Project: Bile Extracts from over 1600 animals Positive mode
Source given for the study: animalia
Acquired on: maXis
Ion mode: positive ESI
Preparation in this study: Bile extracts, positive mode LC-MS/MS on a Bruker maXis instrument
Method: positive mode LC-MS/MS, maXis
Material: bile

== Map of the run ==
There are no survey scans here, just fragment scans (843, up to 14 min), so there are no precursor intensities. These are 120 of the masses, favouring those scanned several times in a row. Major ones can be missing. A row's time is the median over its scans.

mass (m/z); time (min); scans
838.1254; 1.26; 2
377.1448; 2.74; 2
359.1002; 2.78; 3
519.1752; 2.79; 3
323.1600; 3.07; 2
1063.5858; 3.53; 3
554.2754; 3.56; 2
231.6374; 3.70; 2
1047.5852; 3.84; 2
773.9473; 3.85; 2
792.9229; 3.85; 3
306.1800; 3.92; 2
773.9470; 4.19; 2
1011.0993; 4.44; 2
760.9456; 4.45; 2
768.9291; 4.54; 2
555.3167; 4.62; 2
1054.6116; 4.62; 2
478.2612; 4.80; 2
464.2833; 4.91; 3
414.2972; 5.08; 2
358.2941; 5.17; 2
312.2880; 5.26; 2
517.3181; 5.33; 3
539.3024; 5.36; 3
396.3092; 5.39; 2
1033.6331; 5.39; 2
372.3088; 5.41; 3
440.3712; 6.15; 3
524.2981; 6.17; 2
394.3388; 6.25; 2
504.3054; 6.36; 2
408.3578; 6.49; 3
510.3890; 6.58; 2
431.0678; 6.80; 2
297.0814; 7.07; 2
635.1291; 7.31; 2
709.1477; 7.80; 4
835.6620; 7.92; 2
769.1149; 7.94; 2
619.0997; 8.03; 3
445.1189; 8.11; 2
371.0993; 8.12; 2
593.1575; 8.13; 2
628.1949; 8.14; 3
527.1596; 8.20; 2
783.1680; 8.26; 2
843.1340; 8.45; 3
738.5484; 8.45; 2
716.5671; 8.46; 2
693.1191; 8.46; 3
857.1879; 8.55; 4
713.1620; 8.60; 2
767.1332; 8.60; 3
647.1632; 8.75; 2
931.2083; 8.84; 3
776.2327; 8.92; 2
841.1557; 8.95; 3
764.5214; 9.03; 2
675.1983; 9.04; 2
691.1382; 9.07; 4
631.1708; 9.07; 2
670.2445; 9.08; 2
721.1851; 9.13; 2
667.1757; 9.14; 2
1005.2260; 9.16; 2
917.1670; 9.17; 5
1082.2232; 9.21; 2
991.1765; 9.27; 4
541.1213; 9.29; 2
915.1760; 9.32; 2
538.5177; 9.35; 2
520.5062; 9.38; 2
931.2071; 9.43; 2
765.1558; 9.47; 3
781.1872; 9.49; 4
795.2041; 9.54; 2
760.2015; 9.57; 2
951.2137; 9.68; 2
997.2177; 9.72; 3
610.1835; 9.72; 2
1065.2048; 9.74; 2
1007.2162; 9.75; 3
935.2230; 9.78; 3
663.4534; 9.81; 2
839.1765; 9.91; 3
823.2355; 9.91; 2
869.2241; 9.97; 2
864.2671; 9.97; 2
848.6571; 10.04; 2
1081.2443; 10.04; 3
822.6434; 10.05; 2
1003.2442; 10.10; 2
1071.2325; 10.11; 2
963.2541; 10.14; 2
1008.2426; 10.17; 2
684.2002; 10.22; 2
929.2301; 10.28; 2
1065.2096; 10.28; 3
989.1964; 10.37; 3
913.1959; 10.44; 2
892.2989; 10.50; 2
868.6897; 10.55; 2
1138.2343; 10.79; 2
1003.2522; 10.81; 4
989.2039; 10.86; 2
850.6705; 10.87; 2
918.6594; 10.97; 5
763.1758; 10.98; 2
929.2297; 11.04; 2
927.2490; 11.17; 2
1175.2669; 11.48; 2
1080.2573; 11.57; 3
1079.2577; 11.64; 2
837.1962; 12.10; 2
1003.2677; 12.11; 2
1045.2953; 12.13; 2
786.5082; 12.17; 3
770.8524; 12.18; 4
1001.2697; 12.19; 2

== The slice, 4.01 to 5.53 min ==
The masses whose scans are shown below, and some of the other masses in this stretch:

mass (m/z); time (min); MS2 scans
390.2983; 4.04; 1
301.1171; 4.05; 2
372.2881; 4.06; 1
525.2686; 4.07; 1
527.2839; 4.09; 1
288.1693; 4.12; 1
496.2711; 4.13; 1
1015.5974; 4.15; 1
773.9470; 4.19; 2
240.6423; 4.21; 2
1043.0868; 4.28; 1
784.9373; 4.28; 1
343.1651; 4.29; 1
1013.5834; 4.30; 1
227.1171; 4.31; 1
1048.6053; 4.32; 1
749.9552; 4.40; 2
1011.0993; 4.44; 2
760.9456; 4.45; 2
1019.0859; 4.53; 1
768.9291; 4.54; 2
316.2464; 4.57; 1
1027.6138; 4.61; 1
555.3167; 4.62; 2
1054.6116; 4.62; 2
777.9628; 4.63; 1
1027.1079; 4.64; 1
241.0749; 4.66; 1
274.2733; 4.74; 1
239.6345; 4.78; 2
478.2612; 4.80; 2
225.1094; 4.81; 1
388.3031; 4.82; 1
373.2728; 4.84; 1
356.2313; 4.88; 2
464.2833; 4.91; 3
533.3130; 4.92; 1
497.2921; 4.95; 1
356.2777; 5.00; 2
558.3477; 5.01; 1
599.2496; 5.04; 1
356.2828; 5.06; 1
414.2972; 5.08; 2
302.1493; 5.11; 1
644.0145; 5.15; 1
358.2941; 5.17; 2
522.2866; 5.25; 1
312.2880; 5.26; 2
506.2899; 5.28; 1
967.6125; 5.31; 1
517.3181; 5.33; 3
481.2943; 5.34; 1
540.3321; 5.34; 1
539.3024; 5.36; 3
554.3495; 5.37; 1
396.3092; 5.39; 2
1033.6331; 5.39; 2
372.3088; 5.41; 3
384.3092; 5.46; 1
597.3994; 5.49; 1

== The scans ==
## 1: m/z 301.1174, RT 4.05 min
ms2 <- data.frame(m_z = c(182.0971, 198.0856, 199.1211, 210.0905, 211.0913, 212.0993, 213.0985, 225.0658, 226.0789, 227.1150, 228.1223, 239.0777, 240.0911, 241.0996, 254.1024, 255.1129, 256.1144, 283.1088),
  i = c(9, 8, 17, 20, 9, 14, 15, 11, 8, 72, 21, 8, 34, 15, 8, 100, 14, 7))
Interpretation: Likely formula C16H16N2O4 ([M+H]+, ion C16H17N2O4+).

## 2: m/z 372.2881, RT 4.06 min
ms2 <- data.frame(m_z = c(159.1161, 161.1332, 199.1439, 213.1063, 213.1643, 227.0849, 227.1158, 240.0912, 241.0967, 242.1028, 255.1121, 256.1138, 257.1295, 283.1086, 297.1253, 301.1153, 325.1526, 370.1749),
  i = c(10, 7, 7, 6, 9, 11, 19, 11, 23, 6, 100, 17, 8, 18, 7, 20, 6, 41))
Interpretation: Composition C24H38NO2+; not identified further. This ion alone may not settle the call. Some main peaks are unassigned, so the spectrum may be mixed.

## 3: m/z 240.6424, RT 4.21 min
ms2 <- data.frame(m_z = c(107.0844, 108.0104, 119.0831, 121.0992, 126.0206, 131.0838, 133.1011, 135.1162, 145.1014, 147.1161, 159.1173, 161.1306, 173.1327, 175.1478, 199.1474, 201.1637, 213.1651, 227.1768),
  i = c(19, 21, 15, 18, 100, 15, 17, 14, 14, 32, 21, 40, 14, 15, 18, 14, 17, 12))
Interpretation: No annotation.

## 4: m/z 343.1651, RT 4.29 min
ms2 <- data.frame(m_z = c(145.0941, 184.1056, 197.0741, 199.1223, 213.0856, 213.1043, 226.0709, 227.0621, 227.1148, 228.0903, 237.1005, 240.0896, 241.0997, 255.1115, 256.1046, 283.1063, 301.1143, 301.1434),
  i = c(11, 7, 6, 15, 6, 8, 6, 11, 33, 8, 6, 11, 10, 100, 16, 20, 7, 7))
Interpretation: Likely formula C19H22N2O4 ([M+H]+, ion C19H23N2O4+). Confidence 0.77.
Fragment ions:
  301.1434: C18H21O4+ loss of CH2N2
  283.1063: C16H15N2O3+ loss of C3H8O
  255.1115: C15H15N2O2+ loss of C4H8O2
  240.0896: C14H12N2O2+•
  237.1005: C15H13N2O+
  227.1148: C11H17NO4+•
  213.0856: C9H13N2O4+
  199.1223: C13H15N2+

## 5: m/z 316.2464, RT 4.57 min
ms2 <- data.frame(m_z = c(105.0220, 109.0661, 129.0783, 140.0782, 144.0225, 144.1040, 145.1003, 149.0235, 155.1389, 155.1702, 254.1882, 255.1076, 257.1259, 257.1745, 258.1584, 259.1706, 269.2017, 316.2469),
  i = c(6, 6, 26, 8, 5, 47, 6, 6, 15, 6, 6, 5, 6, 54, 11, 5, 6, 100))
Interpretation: Composition C17H34NO4+; not identified further.

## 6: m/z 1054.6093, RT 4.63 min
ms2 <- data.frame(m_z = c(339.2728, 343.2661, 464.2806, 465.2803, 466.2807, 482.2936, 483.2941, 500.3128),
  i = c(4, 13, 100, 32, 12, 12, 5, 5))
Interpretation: Tentatively CC(CCC(CCO)OS(=O)(=O)O)C1CCC2C3C(O)CC4CC(O)CCC4(C)C3CC(O)C12C or a related isomer (C26H46O8S, [2M+NH4]+). This ion alone may not settle the call. Confidence 0.50.
Fragment ions:
  465.2803: C30H41O2S+
  343.2661: C20H39O2S+

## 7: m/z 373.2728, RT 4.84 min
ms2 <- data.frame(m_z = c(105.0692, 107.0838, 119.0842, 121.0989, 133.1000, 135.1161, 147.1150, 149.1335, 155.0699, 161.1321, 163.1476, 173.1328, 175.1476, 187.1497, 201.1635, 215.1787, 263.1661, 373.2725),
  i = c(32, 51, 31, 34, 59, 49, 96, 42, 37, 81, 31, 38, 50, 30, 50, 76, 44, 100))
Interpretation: Tentative composition C24H37O3+. This scan alone may not settle the call. Confidence 0.88.
Fragment ions:
  373.2725: C24H37O3+ precursor
  215.1787: C16H23+
  201.1635: C15H21+
  175.1476: C13H19+
  173.1328: C13H17+
  163.1476: C12H19+
  161.1321: C12H17+
  155.0699: C8H11O3+
  135.1161: C10H15+
  133.1000: C10H13+
  105.0692: C8H9+

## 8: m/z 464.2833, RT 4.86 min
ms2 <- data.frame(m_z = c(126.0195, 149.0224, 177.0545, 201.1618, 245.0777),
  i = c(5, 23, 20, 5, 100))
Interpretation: Composition C26H42NO4S+; not identified further. This scan alone may not settle the call. Some main peaks are unassigned, so the spectrum may be mixed.

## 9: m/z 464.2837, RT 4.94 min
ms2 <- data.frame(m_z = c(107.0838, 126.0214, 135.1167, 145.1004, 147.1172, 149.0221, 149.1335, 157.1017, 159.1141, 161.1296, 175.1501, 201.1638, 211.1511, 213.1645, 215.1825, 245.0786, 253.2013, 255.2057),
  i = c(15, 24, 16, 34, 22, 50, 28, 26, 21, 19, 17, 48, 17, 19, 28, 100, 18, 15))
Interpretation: Tentative composition C26H42NO4S+. This scan alone may not settle the call. Confidence 0.88.
Fragment ions:
  215.1825: C13H27S+
  211.1511: C13H23S+
  201.1638: C15H21+
  175.1501: C10H23S+
  149.0221: C8H5O3+
  147.1172: C11H15+
  145.1004: C11H13+
  135.1167: C10H15+
  126.0214: C2H8NO3S+

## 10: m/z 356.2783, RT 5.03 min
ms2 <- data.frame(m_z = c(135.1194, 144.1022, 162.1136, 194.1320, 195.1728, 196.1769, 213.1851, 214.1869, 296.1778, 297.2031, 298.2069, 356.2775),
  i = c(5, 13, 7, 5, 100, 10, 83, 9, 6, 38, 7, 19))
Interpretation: A weak lead: CAR 13:1, C20H37NO4, [M+H]+. This scan alone may not settle the call. Confidence 0.55.
Fragment ions:
  356.2775: C20H38NO4+ precursor
  213.1851: C13H25O2+
  195.1728: C13H23O+
  144.1022: C7H14NO2+

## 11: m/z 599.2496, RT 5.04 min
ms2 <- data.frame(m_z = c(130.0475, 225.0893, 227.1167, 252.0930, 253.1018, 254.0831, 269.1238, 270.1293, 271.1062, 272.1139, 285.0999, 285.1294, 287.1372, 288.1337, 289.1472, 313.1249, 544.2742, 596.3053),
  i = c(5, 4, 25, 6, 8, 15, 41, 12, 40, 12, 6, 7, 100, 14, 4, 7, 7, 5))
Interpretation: Likely formula C33H34N4O7 ([M+H]+, ion C33H35N4O7+). This scan alone may not settle the call. Confidence 0.90.
Chance of each structure for C33H34N4O7 [M+H]+:
  36% C=CC1=C(C)C(=Cc2[nH]c(C(=O)c3[nH]c(C=C4NC(=O)C(C)=C4C=C)c(C)c3CCC(=O)O)c(CCC(=O)O)c2C)NC1=O
  64% something else
Fragment ions:
  288.1337: C15H18N3O3+
  287.1372: C16H19N2O3+
  272.1139: C15H16N2O3+•
  271.1062: C15H15N2O3+
  269.1238: C11H17N4O4+
  254.0831: C18H10N2+•
  227.1167: C14H15N2O+

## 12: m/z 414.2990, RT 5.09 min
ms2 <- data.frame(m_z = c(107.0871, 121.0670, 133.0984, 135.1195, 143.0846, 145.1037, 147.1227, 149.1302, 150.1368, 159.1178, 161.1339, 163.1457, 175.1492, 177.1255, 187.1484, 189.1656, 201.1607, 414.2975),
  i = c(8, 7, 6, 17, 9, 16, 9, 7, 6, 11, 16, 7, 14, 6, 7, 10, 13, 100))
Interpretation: Composition C26H40NO3+; not identified further. This scan alone may not settle the call.

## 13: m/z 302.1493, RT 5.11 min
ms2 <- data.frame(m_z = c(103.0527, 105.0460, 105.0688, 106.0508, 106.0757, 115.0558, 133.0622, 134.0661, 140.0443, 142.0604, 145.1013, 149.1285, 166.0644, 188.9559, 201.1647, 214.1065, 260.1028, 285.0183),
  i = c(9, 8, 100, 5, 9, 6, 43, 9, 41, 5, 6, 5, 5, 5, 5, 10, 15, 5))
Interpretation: Tentative composition C16H20N3O3+. Confidence 0.56.
Fragment ions:
  260.1028: C13H14N3O3+ loss of C3H6
  166.0644: C12H8N+
  145.1013: C11H13+
  142.0604: C5H8N3O2+
  140.0443: C5H6N3O2+
  133.0622: C7H7N3+•
  105.0688: C8H9+

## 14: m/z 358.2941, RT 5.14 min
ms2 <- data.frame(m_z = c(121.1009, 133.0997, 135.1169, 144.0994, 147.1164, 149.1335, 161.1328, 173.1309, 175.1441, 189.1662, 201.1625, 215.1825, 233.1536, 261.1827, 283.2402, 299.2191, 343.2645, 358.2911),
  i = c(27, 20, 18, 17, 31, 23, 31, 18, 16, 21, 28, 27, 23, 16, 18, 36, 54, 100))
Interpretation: Small ions: 147.1164 C11H15+, 135.1169 C10H15+, 121.1009 C9H13+.

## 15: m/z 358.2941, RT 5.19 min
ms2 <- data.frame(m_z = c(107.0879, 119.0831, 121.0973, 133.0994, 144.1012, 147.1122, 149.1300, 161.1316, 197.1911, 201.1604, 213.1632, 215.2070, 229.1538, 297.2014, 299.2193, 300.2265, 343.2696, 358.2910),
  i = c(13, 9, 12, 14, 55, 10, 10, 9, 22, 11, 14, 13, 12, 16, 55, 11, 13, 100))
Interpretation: Precursor loses C3H9N to 299.2193. Small ions: 147.1122 C6H15N2O2+.

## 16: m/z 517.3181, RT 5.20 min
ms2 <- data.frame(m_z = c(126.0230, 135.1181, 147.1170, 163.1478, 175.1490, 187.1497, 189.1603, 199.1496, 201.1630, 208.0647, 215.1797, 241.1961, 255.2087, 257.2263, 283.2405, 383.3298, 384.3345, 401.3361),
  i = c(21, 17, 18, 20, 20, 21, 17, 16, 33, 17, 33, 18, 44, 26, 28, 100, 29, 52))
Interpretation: Composition C27H49O7S+; not identified further. This scan alone may not settle the call.

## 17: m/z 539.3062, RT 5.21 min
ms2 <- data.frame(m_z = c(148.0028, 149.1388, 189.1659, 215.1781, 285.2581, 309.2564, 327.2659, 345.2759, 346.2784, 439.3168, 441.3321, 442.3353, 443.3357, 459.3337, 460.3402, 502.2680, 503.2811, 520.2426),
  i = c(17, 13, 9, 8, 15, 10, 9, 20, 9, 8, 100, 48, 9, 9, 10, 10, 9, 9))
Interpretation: Small ions: 149.1388 C5H17N4O+.

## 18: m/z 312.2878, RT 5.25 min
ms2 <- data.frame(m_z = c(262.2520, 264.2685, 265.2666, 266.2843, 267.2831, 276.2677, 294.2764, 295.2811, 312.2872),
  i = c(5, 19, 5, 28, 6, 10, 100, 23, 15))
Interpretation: Composition C19H38NO2+; not identified further. This scan alone may not settle the call.

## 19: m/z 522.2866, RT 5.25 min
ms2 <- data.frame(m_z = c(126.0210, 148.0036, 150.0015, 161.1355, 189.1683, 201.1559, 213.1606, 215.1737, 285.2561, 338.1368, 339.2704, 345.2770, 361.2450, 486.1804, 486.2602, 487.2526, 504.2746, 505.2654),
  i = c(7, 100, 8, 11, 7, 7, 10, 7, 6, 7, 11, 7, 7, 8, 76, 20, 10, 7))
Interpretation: Composition C26H45NNaO6S+; not identified further. Confidence 0.99.
Chance of each structure for C26H45NO6S [M+Na]+:
  9% Taurodeoxycholic acid, CC(CCC(=O)NCCS(=O)(=O)O)C1CCC2C3CCC4CC(O)CCC4(C)C3CC(O)C12C
  4% CC(CCC(=O)NCCS(=O)(=O)O)C1CCC2C1C(C)CC1C2C(O)CC2CC(O)CCC21C
  87% something else
Fragment ions:
  504.2746: C26H43NNaO5S+ loss of H2O
  339.2704: C21H39OS+
  285.2561: C21H33+
  161.1355: C9H21S+
  150.0015: CH5NNaO6+
  148.0036: C2H7NNaO3S+
  126.0210: C2H8NO3S+

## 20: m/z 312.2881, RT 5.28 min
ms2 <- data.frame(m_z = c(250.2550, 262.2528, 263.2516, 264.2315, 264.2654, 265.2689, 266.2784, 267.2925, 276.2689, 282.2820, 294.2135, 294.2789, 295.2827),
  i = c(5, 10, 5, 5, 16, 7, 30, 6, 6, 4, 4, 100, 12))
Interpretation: Composition C19H38NO2+; not identified further. This scan alone may not settle the call. Confidence 0.98.
Fragment ions:
  294.2789: C19H36NO+ loss of H2O
  276.2689: C19H34N+ loss of 2 H2O
  264.2315: C17H30NO+
  262.2528: C18H32N+

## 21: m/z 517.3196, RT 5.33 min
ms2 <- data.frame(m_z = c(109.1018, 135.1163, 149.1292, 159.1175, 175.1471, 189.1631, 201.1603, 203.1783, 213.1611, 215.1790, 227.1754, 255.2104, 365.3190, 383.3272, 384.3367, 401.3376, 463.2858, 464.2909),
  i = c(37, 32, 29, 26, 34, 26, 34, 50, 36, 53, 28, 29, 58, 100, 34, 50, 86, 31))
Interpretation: Tentative composition C27H49O7S+. This ion alone may not settle the call.

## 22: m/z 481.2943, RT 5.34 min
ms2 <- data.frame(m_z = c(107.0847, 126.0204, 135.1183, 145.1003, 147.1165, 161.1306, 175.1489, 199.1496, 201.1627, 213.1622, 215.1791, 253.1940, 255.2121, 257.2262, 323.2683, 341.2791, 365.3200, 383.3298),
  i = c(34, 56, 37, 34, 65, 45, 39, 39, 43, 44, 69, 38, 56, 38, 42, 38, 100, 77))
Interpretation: Likely formula C27H48O7S ([M+H-2H2O]+, ion C27H45O5S+). Confidence 0.80. Likely class: Steroids and steroid derivatives.
Fragment ions:
  383.3298: C27H43O+ loss of H2O4S
  257.2262: C19H29+
  255.2121: C16H31S+
  253.1940: C19H25+
  215.1791: C16H23+
  213.1622: C16H21+
  201.1627: C15H21+
  147.1165: C11H15+
  145.1003: C11H13+
  107.0847: C8H11+

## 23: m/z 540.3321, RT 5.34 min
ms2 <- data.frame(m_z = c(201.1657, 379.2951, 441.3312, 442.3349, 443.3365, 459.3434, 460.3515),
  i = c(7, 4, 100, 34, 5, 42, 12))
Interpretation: Tentative composition C29H50NO6S+. This scan alone may not settle the call.

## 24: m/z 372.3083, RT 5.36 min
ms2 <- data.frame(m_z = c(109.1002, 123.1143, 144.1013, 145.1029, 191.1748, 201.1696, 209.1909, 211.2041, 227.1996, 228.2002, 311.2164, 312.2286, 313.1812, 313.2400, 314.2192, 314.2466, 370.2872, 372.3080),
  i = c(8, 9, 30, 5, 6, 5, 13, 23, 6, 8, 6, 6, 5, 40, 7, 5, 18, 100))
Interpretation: Composition C21H42NO4+; not identified further. This scan alone may not settle the call.

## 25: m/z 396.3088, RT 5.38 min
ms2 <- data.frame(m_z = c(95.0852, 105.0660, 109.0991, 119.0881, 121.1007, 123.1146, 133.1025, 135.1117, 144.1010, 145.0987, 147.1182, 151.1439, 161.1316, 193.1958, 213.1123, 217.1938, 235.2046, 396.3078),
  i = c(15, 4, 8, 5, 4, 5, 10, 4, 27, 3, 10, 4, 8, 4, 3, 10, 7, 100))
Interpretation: Tentative composition C23H42NO4+. Confidence 0.90. Likely class: Fatty Acyls. This scan alone may not settle the call.
Fragment ions:
  396.3078: C23H42NO4+ precursor
  235.2046: C16H27O+
  217.1938: C16H25+
  213.1123: C11H17O4+
  161.1316: C12H17+
  144.1010: C7H14NO2+
  121.1007: C9H13+
  95.0852: C7H11+

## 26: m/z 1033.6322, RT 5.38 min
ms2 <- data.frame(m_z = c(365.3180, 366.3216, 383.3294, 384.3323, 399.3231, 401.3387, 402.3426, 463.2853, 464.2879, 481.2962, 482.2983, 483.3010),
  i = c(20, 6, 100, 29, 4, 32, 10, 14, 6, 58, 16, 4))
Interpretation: Tentative composition C54H97O14S2+. Confidence 0.57.
Fragment ions:
  401.3387: C27H45O2+
  399.3231: C27H43O2+
  383.3294: C27H43O+
  365.3180: C27H41+

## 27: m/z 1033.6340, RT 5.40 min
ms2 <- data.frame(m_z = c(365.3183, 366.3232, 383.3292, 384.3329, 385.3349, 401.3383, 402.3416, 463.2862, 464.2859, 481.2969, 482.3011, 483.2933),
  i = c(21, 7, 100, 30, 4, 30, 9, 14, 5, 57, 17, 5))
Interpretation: Tentative composition C54H97O14S2+. Confidence 0.57.
Fragment ions:
  463.2862: C27H43O4S+
  401.3383: C27H45O2+
  383.3292: C27H43O+
  365.3183: C27H41+

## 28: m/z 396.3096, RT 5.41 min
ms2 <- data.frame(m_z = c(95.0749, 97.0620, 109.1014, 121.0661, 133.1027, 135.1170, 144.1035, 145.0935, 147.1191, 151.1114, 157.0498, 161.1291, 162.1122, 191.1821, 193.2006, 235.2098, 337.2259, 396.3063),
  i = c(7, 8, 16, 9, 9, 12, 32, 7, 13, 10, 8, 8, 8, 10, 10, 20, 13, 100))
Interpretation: Small ions: 162.1122 C7H16NO3+, 151.1114 C10H15O+, 135.1170 C10H15+, 109.1014 C8H13+.

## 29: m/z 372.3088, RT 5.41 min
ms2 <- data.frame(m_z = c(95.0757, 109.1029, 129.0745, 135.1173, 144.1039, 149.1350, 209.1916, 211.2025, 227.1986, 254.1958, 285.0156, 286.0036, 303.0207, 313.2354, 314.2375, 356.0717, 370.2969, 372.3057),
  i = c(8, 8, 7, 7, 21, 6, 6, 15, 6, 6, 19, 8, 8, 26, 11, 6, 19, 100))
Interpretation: Precursor loses C3H9N to 313.2354. Small ions: 135.1173 C10H15+.

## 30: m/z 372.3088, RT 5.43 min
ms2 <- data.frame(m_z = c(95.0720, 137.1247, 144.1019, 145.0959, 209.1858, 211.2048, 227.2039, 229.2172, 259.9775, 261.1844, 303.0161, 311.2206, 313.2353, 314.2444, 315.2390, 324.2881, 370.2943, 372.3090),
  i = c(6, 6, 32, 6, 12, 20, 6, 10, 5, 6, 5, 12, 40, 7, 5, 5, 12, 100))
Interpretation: Composition C21H42NO4+; not identified further.

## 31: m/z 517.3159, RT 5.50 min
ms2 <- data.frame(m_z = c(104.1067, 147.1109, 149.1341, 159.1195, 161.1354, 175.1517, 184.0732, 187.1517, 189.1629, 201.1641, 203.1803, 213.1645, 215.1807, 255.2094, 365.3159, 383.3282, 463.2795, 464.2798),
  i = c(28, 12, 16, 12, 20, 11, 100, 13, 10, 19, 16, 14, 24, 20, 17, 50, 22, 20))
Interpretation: Small ions: 104.1067 C5H14NO+.

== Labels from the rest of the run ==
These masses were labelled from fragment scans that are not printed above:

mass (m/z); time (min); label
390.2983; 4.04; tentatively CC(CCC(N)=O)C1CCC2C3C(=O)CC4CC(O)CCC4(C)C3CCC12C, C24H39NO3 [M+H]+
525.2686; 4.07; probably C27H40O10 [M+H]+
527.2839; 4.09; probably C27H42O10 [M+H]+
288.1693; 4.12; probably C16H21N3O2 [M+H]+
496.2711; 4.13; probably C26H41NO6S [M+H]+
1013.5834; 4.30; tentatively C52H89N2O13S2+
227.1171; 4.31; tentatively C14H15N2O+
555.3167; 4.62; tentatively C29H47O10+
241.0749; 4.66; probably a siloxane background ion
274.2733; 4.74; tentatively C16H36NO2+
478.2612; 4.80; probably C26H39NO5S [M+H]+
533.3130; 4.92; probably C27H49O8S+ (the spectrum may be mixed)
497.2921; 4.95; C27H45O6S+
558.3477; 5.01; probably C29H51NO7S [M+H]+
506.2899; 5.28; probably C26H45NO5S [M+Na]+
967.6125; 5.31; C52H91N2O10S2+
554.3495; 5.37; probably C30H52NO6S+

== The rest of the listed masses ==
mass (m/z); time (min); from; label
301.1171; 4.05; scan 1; probably C16H16N2O4 [M+H]+
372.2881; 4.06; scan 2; probably C24H38NO2+ (the spectrum may be mixed)
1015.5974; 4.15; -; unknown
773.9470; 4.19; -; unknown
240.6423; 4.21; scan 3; unknown
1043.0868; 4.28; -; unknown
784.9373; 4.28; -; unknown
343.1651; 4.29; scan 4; probably C19H22N2O4 [M+H]+
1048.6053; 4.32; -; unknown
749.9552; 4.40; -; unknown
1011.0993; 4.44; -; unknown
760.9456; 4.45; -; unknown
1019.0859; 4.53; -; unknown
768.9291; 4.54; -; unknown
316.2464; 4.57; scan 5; probably C17H34NO4+
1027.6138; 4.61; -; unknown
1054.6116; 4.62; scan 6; tentatively CC(CCC(CCO)OS(=O)(=O)O)C1CCC2C3C(O)CC4CC(O)CCC4(C)C3CC(O)C12C or an isomer, C26H46O8S [2M+NH4]+
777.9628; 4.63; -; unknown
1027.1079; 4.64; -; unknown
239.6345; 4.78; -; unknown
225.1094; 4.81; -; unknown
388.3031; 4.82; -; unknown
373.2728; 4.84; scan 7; tentatively C24H37O3+
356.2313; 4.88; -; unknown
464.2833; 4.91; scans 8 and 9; probably C26H42NO4S+ (the spectrum may be mixed)
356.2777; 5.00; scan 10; tentatively CAR 13:1, C20H37NO4 [M+H]+
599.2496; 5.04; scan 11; probably C33H34N4O7 [M+H]+
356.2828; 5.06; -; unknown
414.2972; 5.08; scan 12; probably C26H40NO3+
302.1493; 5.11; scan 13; tentatively C16H20N3O3+
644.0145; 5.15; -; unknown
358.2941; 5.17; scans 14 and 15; unknown
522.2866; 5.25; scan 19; C26H45NNaO6S+
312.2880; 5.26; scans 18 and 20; probably C19H38NO2+
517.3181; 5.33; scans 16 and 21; probably C27H49O7S+
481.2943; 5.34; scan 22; probably C27H48O7S [M+H-2H2O]+
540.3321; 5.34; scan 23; tentatively C29H50NO6S+
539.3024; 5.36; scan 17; unknown
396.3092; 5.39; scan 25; tentatively C23H42NO4+
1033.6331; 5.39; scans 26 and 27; tentatively C54H97O14S2+
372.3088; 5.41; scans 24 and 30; probably C21H42NO4+
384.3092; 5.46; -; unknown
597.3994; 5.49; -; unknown